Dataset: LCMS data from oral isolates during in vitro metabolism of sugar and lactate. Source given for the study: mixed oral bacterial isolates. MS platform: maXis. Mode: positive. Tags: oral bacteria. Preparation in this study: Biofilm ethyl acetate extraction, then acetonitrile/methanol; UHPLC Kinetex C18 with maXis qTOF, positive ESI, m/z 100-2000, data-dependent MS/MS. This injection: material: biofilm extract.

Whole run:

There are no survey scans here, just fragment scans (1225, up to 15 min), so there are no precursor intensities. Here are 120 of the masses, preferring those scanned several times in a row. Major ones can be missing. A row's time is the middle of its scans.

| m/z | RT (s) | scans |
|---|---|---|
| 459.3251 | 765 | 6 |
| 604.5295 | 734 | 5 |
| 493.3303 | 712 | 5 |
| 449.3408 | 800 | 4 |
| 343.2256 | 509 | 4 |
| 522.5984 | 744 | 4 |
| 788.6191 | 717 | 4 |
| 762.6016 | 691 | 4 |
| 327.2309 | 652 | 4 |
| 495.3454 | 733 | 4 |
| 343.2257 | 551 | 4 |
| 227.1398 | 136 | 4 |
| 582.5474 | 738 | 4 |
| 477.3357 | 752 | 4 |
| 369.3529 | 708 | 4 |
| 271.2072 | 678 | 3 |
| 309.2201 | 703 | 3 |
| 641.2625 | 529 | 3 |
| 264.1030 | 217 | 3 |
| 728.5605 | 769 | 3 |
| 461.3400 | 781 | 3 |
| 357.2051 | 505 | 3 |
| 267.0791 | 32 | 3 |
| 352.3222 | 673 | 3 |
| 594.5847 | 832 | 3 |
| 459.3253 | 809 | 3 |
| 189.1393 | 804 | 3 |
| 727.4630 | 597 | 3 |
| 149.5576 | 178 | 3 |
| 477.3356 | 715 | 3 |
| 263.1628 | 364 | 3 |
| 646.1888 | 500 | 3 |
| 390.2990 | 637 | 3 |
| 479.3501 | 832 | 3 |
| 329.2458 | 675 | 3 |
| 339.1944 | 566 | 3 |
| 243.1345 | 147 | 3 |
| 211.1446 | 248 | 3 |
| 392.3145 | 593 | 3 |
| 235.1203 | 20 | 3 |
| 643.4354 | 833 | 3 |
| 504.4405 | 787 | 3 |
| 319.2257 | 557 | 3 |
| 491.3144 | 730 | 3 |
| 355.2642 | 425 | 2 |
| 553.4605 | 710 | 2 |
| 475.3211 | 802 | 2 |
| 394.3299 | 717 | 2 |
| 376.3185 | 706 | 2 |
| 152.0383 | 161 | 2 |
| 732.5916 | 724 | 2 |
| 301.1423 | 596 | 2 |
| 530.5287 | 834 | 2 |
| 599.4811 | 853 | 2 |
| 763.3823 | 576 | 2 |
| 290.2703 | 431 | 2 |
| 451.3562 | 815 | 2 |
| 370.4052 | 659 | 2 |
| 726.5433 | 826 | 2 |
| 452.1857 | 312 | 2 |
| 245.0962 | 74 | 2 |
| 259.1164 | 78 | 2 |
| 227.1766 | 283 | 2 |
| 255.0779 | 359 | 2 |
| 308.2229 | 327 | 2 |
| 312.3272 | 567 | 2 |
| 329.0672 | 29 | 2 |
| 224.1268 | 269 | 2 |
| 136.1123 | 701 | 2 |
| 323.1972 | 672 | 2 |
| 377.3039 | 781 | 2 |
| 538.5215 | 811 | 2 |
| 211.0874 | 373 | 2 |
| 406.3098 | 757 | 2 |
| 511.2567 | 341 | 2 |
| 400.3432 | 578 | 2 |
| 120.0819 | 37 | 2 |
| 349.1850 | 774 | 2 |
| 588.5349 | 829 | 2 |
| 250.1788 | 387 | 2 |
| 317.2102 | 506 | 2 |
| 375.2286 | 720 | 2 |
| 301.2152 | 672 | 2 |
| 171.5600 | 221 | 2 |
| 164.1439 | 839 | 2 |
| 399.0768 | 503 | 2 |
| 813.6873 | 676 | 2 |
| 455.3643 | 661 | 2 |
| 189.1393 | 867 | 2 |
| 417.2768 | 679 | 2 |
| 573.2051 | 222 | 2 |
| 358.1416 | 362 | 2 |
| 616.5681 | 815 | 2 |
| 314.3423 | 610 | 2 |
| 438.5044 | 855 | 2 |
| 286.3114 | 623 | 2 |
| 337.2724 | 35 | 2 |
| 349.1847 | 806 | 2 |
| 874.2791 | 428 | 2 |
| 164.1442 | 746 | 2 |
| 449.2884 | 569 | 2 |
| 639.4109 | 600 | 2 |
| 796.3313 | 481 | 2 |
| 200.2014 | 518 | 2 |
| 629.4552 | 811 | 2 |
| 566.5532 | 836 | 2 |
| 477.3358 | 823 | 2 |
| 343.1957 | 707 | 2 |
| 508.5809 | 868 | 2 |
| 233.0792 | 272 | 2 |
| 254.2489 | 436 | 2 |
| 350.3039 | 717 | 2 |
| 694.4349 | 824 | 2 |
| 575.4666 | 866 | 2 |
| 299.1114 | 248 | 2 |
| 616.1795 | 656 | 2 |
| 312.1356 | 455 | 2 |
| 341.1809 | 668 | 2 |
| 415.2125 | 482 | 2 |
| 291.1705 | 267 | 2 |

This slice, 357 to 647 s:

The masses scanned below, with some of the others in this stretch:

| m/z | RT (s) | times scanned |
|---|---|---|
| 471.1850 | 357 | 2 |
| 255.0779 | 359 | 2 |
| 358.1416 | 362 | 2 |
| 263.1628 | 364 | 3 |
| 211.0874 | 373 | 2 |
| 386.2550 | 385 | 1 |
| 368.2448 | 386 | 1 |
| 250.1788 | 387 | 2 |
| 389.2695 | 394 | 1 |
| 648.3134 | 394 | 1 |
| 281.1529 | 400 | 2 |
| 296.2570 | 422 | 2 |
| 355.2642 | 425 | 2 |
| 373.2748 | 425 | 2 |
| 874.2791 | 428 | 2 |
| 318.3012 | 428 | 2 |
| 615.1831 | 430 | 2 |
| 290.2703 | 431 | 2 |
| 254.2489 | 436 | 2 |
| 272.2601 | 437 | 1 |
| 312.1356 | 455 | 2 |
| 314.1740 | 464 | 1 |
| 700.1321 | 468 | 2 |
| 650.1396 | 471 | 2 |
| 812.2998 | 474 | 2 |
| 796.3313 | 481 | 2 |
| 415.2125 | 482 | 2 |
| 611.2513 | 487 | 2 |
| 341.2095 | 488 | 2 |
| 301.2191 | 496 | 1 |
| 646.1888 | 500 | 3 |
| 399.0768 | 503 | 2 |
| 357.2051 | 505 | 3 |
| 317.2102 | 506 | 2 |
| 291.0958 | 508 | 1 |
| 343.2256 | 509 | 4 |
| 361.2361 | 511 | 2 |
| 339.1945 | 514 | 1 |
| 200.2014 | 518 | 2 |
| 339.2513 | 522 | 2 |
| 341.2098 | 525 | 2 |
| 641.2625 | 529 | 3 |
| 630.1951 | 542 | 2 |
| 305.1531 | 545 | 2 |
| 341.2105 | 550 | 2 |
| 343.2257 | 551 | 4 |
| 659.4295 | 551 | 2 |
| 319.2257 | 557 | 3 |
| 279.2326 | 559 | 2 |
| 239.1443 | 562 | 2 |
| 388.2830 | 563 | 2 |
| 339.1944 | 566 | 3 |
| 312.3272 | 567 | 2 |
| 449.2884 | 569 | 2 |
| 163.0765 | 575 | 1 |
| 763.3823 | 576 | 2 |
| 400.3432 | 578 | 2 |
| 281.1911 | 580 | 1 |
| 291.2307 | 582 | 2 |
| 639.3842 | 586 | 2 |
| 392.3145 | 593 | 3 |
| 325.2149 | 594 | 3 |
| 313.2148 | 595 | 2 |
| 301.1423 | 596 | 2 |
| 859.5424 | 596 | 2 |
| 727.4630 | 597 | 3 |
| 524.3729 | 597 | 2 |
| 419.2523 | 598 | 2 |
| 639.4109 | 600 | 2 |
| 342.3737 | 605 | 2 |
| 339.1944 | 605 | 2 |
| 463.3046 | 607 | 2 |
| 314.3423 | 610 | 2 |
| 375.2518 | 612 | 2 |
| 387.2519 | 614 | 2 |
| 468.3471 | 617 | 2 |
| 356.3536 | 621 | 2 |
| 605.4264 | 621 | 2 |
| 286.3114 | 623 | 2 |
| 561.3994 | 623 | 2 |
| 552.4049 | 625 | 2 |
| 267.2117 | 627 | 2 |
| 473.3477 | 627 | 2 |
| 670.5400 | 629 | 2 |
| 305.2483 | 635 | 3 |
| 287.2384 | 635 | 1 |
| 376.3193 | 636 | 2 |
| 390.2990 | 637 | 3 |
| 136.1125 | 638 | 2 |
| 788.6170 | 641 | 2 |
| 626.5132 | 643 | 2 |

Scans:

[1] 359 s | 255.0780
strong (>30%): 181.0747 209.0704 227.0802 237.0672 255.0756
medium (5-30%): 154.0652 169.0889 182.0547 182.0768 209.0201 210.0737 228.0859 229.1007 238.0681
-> Likely formula C14H10N2O3 ([M+H]+, ion C14H11N2O3+). (p = 0.93).
Structure candidates for C14H10N2O3 [M+H]+, most likely first:
  0.09 9H-Pyrido(3,4-b)indole-3-carboxylic acid, 1-acetyl-, CC(=O)c1nc(C(=O)O)cc2c1[nH]c1ccccc12
  0.08 O=C(O)c1cc2c([nH]c3ccccc32)c(C=CO)n1 (in silico)
  0.83 none of these
Peak formulas, by exact mass:
  m/z 154.0652 C11H8N+
  m/z 181.0747 C12H9N2+ (loss of C2H2O3)
  m/z 209.0704 C13H9N2O+ (loss of CH2O2)
  m/z 227.0802 C13H11N2O2+ (loss of CO)
  m/z 237.0672 C14H9N2O2+ (loss of H2O)
  m/z 255.0756 C14H11N2O3+ precursor

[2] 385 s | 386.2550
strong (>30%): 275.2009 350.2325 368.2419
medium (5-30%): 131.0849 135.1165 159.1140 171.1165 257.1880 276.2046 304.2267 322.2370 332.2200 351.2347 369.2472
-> Likely formula C20H35NO6 ([M+H]+, ion C20H36NO6+). (p = 0.96).
Peak formulas, by exact mass:
  m/z 131.0849 C10H11+
  m/z 135.1165 C10H15+
  m/z 171.1165 C13H15+
  m/z 257.1880 C18H25O+
  m/z 275.2009 C18H27O2+
  m/z 304.2267 C19H30NO2+
  m/z 322.2370 C19H32NO3+ (loss of CH2O2 + H2O)
  m/z 332.2200 C20H30NO3+ (loss of 3 H2O)
  m/z 350.2325 C20H32NO4+ (loss of 2 H2O)
  m/z 368.2419 C20H34NO5+ (loss of H2O)

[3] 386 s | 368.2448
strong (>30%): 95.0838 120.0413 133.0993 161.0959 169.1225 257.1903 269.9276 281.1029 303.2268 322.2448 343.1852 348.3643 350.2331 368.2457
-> Tentative composition C20H34NO5+.

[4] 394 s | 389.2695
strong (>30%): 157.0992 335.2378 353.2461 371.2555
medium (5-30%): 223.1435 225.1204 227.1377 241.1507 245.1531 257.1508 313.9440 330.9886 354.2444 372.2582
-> Composition C24H37O4+; not identified further. (p = 0.99). Likely class: Steroids and steroid derivatives.
Peak formulas, by exact mass:
  m/z 157.0992 C12H13+
  m/z 245.1531 C16H21O2+
  m/z 257.1508 C17H21O2+
  m/z 335.2378 C24H31O+ (loss of 3 H2O)
  m/z 353.2461 C24H33O2+ (loss of 2 H2O)
  m/z 371.2555 C24H35O3+ (loss of H2O)

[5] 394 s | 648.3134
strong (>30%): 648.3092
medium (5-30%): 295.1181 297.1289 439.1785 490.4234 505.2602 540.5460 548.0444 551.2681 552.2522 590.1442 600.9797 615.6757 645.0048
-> Likely formula C31H43N7O7 ([M+Na]+, ion C31H43N7NaO7+). Another ion of the same compound would help confirm this. (p = 0.86)

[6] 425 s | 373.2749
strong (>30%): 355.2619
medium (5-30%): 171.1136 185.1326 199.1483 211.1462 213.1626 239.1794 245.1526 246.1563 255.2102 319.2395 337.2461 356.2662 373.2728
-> Composition C24H37O3+; not identified further. (p = 1.00). Likely class: Steroids and steroid derivatives.
Peak formulas, by exact mass:
  m/z 185.1326 C14H17+
  m/z 199.1483 C15H19+
  m/z 211.1462 C16H19+
  m/z 213.1626 C16H21+
  m/z 239.1794 C18H23+
  m/z 245.1526 C16H21O2+
  m/z 255.2102 C19H27+
  m/z 319.2395 C24H31+ (loss of 3 H2O)
  m/z 355.2619 C24H35O2+ (loss of H2O)
  m/z 373.2728 C24H37O3+ precursor

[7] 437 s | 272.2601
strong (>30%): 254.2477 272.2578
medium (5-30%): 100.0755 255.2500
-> Likely formula C16H33NO2 ([M+H]+, ion C16H34NO2+). (p = 0.81).
Structure candidates for C16H33NO2 [M+H]+, most likely first:
  0.11 CCCCCCCCCCCCN1CCOC(O)C1 (in silico)
  0.89 none of these
Peak formulas, by exact mass:
  m/z 100.0755 C5H10NO+
  m/z 254.2477 C16H32NO+ (loss of H2O)
  m/z 272.2578 C16H34NO2+ precursor

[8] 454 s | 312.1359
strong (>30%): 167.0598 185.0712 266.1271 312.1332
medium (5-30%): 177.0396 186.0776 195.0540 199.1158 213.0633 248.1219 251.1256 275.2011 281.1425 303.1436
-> Likely formula C17H17N3O3 ([M+H]+, ion C17H18N3O3+). (p = 0.85).
Peak formulas, by exact mass:
  m/z 167.0598 C11H7N2+
  m/z 185.0712 C11H9N2O+
  m/z 195.0540 C12H7N2O+
  m/z 213.0633 C12H9N2O2+ (loss of C5H9NO)
  m/z 266.1271 C16H16N3O+ (loss of CH2O2)
  m/z 312.1332 C17H18N3O3+ precursor

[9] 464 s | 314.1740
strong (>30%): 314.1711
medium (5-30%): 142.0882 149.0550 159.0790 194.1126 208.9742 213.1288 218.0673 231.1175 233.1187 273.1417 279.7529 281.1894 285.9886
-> Tentative composition C17H25NNaO3+. Another ion of the same compound would help confirm this.

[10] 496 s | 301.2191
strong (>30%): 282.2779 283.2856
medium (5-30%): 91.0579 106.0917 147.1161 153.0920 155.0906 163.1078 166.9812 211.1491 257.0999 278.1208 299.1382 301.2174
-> No confident formula. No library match.

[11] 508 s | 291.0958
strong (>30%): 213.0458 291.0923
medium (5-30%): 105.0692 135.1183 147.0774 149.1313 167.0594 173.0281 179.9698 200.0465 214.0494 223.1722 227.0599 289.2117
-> Neutral losses: C6H6 to 213.0458. No confident formula. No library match.

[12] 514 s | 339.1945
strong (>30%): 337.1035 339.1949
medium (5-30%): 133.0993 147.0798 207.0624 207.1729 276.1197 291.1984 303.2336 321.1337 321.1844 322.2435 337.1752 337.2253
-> Neutral losses: H2O to 321.1844. No confident formula. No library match.

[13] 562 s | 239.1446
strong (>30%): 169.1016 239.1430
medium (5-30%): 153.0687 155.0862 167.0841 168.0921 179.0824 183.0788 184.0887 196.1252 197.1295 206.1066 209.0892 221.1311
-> Composition C17H19O+; not identified further. (p = 0.94).
Peak formulas, by exact mass:
  m/z 153.0687 C12H9+ (loss of C5H10O)
  m/z 155.0862 C12H11+ (loss of C5H8O)
  m/z 167.0841 C13H11+ (loss of C4H8O)
  m/z 169.1016 C13H13+ (loss of C4H6O)
  m/z 183.0788 C13H11O+ (loss of C4H8)
  m/z 221.1311 C17H17+ (loss of H2O)
  m/z 239.1430 C17H19O+ precursor

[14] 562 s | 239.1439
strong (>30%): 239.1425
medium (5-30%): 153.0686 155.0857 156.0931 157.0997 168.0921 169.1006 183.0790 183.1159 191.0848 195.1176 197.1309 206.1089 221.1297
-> Composition C17H19O+; not identified further. (p = 0.96).
Peak formulas, by exact mass:
  m/z 153.0686 C12H9+ (loss of C5H10O)
  m/z 155.0857 C12H11+ (loss of C5H8O)
  m/z 157.0997 C12H13+ (loss of C5H6O)
  m/z 169.1006 C13H13+ (loss of C4H6O)
  m/z 183.0790 C13H11O+ (loss of C4H8)
  m/z 183.1159 C14H15+ (loss of C3H4O)
  m/z 191.0848 C15H11+
  m/z 195.1176 C15H15+ (loss of C2H4O)
  m/z 197.1309 C15H17+ (loss of C2H2O)
  m/z 221.1297 C17H17+ (loss of H2O)
  m/z 239.1425 C17H19O+ precursor

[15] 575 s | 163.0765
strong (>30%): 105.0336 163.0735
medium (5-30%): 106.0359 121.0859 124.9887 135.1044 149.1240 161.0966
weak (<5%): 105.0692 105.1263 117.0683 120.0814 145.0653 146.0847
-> Likely formula C10H10O2 ([M+H]+, ion C10H11O2+). (p = 0.93).
Structure candidates for C10H10O2 [M+H]+, most likely first:
  0.39 Benzoylacetone, CC(=O)CC(=O)c1ccccc1
  0.09 Allyl benzoate, C=CCOC(=O)c1ccccc1
  0.06 1-(7-methoxycyclohepta-1,3,4,6-tetraen-1-yl)ethanone, COC1=CC=C=CC=C1C(C)=O
  0.46 none of these
Peak formulas, by exact mass:
  m/z 105.0336 C7H5O+ (loss of C3H6O)
  m/z 105.0692 C8H9+ (loss of C2H2O2)
  m/z 117.0683 C9H9+ (loss of CH2O2)
  m/z 145.0653 C10H9O+ (loss of H2O)
  m/z 163.0735 C10H11O2+ precursor

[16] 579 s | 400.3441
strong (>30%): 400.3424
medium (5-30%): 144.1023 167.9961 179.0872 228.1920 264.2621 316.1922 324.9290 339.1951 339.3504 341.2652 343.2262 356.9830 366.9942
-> [M+H]+ of CAR 16:0, C23H45NO4 (rule-based lipid annotation).
Peak formulas, by exact mass:
  m/z 144.1023 C7H14NO2+
  m/z 341.2652 C20H37O4+ (loss of C3H9N)
  m/z 400.3424 C23H46NO4+ precursor

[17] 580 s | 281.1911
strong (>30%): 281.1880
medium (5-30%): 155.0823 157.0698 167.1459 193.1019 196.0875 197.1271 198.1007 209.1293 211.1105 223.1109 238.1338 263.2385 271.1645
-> Tentative composition C20H25O+.

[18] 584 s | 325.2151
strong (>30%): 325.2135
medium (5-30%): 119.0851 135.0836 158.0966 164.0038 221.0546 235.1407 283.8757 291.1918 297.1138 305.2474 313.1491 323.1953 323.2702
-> Tentative composition C20H30NaO2+. Another ion of the same compound would help confirm this.

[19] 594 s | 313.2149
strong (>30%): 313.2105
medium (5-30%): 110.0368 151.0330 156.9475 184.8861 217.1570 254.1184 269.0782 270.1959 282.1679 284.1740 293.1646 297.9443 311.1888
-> Tentative composition C19H30NaO2+. Another ion of the same compound would help confirm this.

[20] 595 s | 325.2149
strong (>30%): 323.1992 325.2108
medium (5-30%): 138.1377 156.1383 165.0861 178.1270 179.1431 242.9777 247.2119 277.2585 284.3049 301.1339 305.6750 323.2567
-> Tentative composition C20H30NaO2+. Another ion of the same compound would help confirm this.

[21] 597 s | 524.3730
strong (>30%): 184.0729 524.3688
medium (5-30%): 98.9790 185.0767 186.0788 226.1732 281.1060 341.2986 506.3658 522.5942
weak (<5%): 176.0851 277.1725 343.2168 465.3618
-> Composition C26H55NO7P+; not identified further. (p = 0.98). Likely class: Glycerophospholipids.
Peak formulas, by exact mass:
  m/z 184.0729 C5H15NO4P+
  m/z 524.3688 C26H55NO7P+ precursor

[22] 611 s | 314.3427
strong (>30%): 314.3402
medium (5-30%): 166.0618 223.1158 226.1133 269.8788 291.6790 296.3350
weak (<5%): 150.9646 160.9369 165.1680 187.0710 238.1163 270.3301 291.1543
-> Tentative composition C20H44NO+. This scan alone may not settle the call.

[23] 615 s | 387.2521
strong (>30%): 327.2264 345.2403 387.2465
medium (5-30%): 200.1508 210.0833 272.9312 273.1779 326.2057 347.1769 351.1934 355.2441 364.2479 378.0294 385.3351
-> Tentative composition C22H36NaO4+. Some main peaks are unassigned, so the spectrum may be mixed.

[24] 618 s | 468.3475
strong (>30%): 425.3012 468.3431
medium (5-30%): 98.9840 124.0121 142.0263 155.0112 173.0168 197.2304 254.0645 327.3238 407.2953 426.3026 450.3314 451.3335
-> Likely the lipid LPE O-18:0 (C23H50NO6P, [M+H]+). This scan alone may not settle the call. (p = 0.72).
Peak formulas, by exact mass:
  m/z 98.9840 H4O4P+
  m/z 142.0263 C2H9NO4P+
  m/z 327.3238 C21H43O2+
  m/z 407.2953 C21H44O5P+ (loss of C2H7NO)
  m/z 425.3012 C21H46O6P+ (loss of C2H5N)
  m/z 450.3314 C23H49NO5P+ (loss of H2O)

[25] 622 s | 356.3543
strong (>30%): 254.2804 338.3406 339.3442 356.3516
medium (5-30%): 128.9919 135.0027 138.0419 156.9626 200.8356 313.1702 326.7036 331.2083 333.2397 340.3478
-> Composition C22H46NO2+; not identified further.

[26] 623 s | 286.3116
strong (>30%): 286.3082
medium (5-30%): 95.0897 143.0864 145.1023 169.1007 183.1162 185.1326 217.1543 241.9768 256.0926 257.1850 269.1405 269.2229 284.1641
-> Tentative composition C18H40NO+. This scan alone may not settle the call. Some main peaks are unassigned, so the spectrum may be mixed.

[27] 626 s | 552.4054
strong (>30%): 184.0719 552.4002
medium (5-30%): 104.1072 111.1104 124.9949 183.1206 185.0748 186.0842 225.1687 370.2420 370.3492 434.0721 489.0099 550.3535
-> [M+H]+ of LPC 20:0, C28H58NO7P (rule-based lipid annotation).
Peak formulas, by exact mass:
  m/z 104.1072 C5H14NO+
  m/z 184.0719 C5H15NO4P+
  m/z 370.3492 C26H44N+
  m/z 552.4002 C28H59NO7P+ precursor

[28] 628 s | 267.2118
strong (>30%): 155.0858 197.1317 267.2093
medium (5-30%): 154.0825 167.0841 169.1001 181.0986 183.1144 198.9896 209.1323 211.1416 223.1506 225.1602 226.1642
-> Tentative composition C20H27+. (p = 0.78).
Peak formulas, by exact mass:
  m/z 155.0858 C12H11+
  m/z 167.0841 C13H11+
  m/z 169.1001 C13H13+ (loss of C7H14)
  m/z 181.0986 C14H13+ (loss of C6H14)
  m/z 183.1144 C14H15+ (loss of C6H12)
  m/z 197.1317 C15H17+ (loss of C5H10)
  m/z 209.1323 C16H17+ (loss of C4H10)
  m/z 267.2093 C20H27+ precursor

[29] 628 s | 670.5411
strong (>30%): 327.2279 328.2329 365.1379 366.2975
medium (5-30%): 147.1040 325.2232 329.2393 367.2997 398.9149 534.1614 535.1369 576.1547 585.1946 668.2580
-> Candidate ion formulas, none certain: C35H77NO8P+, score 0.08. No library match.

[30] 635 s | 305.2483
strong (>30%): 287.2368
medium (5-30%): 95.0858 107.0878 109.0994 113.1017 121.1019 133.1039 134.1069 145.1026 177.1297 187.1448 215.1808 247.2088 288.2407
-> Neutral losses: H2O to 287.2368. Candidate ion formulas, none certain: C20H33O2+, score 0.91. The first would be C20H32O2 as [M+H]+. Assuming C20H33O2+: fragment formulas: 287.2368 C20H31O+, 215.1808 C16H23+, 145.1026 C11H13+, 121.1019 C9H13+, 109.0994 C8H13+, 95.0858 C7H11+. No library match.

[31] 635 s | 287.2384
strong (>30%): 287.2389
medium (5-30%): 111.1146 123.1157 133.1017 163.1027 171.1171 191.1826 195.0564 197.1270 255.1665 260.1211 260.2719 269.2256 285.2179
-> Tentative composition C20H31O+.

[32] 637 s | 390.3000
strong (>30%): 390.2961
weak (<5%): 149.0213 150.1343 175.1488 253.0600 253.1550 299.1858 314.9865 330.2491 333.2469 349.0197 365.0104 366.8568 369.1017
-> Tentative composition C22H41NNaO3+. Another ion of the same compound would help confirm this.

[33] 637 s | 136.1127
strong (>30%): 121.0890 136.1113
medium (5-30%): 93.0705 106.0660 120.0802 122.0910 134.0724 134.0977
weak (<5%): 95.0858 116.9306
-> Composition C9H14N+; not identified further. (p = 1.00). Likely class: Pyridines and derivatives.
Peak formulas, by exact mass:
  m/z 93.0705 C7H9+ (loss of C2H5N)
  m/z 95.0858 C7H11+ (loss of C2H3N)
  m/z 106.0660 C7H8N+ (loss of C2H6)
  m/z 120.0802 C8H10N+ (loss of CH4)
  m/z 136.1113 C9H14N+ precursor

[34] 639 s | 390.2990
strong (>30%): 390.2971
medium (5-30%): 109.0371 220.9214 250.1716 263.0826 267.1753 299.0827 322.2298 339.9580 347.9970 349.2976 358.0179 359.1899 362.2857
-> Tentative composition C22H41NNaO3+. Another ion of the same compound would help confirm this.

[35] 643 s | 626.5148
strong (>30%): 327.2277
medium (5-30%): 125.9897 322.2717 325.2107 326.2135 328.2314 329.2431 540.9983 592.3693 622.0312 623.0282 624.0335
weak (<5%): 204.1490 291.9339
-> Tentative composition C40H68NO4+. Another ion of the same compound would help confirm this. (p = 0.57).
Peak formulas, by exact mass:
  m/z 322.2717 C20H36NO2+
  m/z 327.2277 C22H31O2+
  m/z 329.2431 C22H33O2+

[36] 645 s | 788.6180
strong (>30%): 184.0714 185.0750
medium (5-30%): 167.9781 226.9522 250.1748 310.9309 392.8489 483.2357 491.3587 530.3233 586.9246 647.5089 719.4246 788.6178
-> Lipid: PC 36:1 (C44H86NO8P, [M+H]+).
Peak formulas, by exact mass:
  m/z 184.0714 C5H15NO4P+
  m/z 788.6178 C44H87NO8P+ precursor

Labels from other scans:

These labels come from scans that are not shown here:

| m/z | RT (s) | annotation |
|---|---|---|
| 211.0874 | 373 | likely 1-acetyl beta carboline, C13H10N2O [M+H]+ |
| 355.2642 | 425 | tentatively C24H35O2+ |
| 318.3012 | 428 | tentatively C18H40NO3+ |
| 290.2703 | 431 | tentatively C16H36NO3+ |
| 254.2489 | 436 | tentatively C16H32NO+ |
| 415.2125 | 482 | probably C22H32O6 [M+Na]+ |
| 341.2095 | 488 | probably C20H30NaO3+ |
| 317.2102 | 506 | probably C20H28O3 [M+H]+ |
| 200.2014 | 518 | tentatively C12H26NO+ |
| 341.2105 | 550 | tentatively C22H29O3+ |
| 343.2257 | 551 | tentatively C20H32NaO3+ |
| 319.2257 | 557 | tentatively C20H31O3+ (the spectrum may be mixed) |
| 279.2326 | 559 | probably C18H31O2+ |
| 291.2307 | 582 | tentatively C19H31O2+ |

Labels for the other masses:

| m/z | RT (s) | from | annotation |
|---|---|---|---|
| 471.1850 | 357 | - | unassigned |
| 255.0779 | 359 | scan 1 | probably C14H10N2O3 [M+H]+ |
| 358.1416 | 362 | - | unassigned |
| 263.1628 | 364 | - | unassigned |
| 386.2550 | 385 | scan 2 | probably C20H35NO6 [M+H]+ |
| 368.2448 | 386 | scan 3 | tentatively C20H34NO5+ |
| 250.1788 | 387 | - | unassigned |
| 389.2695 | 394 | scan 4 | C24H37O4+ |
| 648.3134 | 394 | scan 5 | probably C31H43N7O7 [M+Na]+ |
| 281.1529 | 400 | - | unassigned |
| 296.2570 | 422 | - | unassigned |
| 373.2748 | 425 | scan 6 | C24H37O3+ |
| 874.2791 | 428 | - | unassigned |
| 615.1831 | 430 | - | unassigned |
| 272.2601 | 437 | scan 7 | probably C16H33NO2 [M+H]+ |
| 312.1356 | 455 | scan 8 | probably C17H17N3O3 [M+H]+ |
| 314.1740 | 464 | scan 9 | tentatively C17H25NNaO3+ |
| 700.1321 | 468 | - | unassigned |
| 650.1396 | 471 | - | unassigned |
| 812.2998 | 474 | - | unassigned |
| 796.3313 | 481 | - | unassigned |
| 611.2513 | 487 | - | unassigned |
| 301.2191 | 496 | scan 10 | unassigned |
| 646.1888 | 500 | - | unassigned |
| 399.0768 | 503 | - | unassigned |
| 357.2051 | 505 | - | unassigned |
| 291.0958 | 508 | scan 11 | unassigned |
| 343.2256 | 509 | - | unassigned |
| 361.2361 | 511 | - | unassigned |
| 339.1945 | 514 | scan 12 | unassigned |
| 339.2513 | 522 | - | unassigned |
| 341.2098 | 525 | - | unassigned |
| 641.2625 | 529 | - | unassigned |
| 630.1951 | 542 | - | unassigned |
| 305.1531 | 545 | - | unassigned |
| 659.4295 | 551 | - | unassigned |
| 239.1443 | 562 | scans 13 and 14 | C17H19O+ |
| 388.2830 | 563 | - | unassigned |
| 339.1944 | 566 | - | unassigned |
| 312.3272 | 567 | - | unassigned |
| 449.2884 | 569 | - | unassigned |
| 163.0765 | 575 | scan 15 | probably C10H10O2 [M+H]+ |
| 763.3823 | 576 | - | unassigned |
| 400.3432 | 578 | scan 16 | CAR 16:0, C23H45NO4 [M+H]+ |
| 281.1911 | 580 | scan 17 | tentatively C20H25O+ |
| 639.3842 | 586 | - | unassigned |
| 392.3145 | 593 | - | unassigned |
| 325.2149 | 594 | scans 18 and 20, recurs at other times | tentatively C20H30NaO2+ (perhaps background, or a peak's tail) |
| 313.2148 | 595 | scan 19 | tentatively C19H30NaO2+ |
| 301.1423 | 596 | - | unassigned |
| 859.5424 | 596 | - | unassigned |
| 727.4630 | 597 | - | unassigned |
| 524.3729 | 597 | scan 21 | C26H55NO7P+ |
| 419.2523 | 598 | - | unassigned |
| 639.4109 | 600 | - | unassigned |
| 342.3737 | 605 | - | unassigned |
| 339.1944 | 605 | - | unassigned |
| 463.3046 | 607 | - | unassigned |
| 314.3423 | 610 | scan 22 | tentatively C20H44NO+ |
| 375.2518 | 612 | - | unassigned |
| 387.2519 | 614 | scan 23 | tentatively C22H36NaO4+ (the spectrum may be mixed) |
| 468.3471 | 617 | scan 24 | likely LPE O-18:0, C23H50NO6P [M+H]+ |
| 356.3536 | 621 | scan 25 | probably C22H46NO2+ |
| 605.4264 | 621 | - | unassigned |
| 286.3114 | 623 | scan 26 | tentatively C18H40NO+ (the spectrum may be mixed) |
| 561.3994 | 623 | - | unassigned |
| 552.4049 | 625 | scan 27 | LPC 20:0, C28H58NO7P [M+H]+ |
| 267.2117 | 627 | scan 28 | tentatively C20H27+ |
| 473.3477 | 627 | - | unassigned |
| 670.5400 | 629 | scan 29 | unassigned |
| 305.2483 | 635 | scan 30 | unassigned |
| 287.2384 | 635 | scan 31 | tentatively C20H31O+ |
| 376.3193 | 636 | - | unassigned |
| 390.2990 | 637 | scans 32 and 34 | tentatively C22H41NNaO3+ |
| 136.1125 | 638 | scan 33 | C9H14N+ |
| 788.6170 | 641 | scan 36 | PC 36:1, C44H86NO8P [M+H]+ |
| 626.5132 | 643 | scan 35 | tentatively C40H68NO4+ |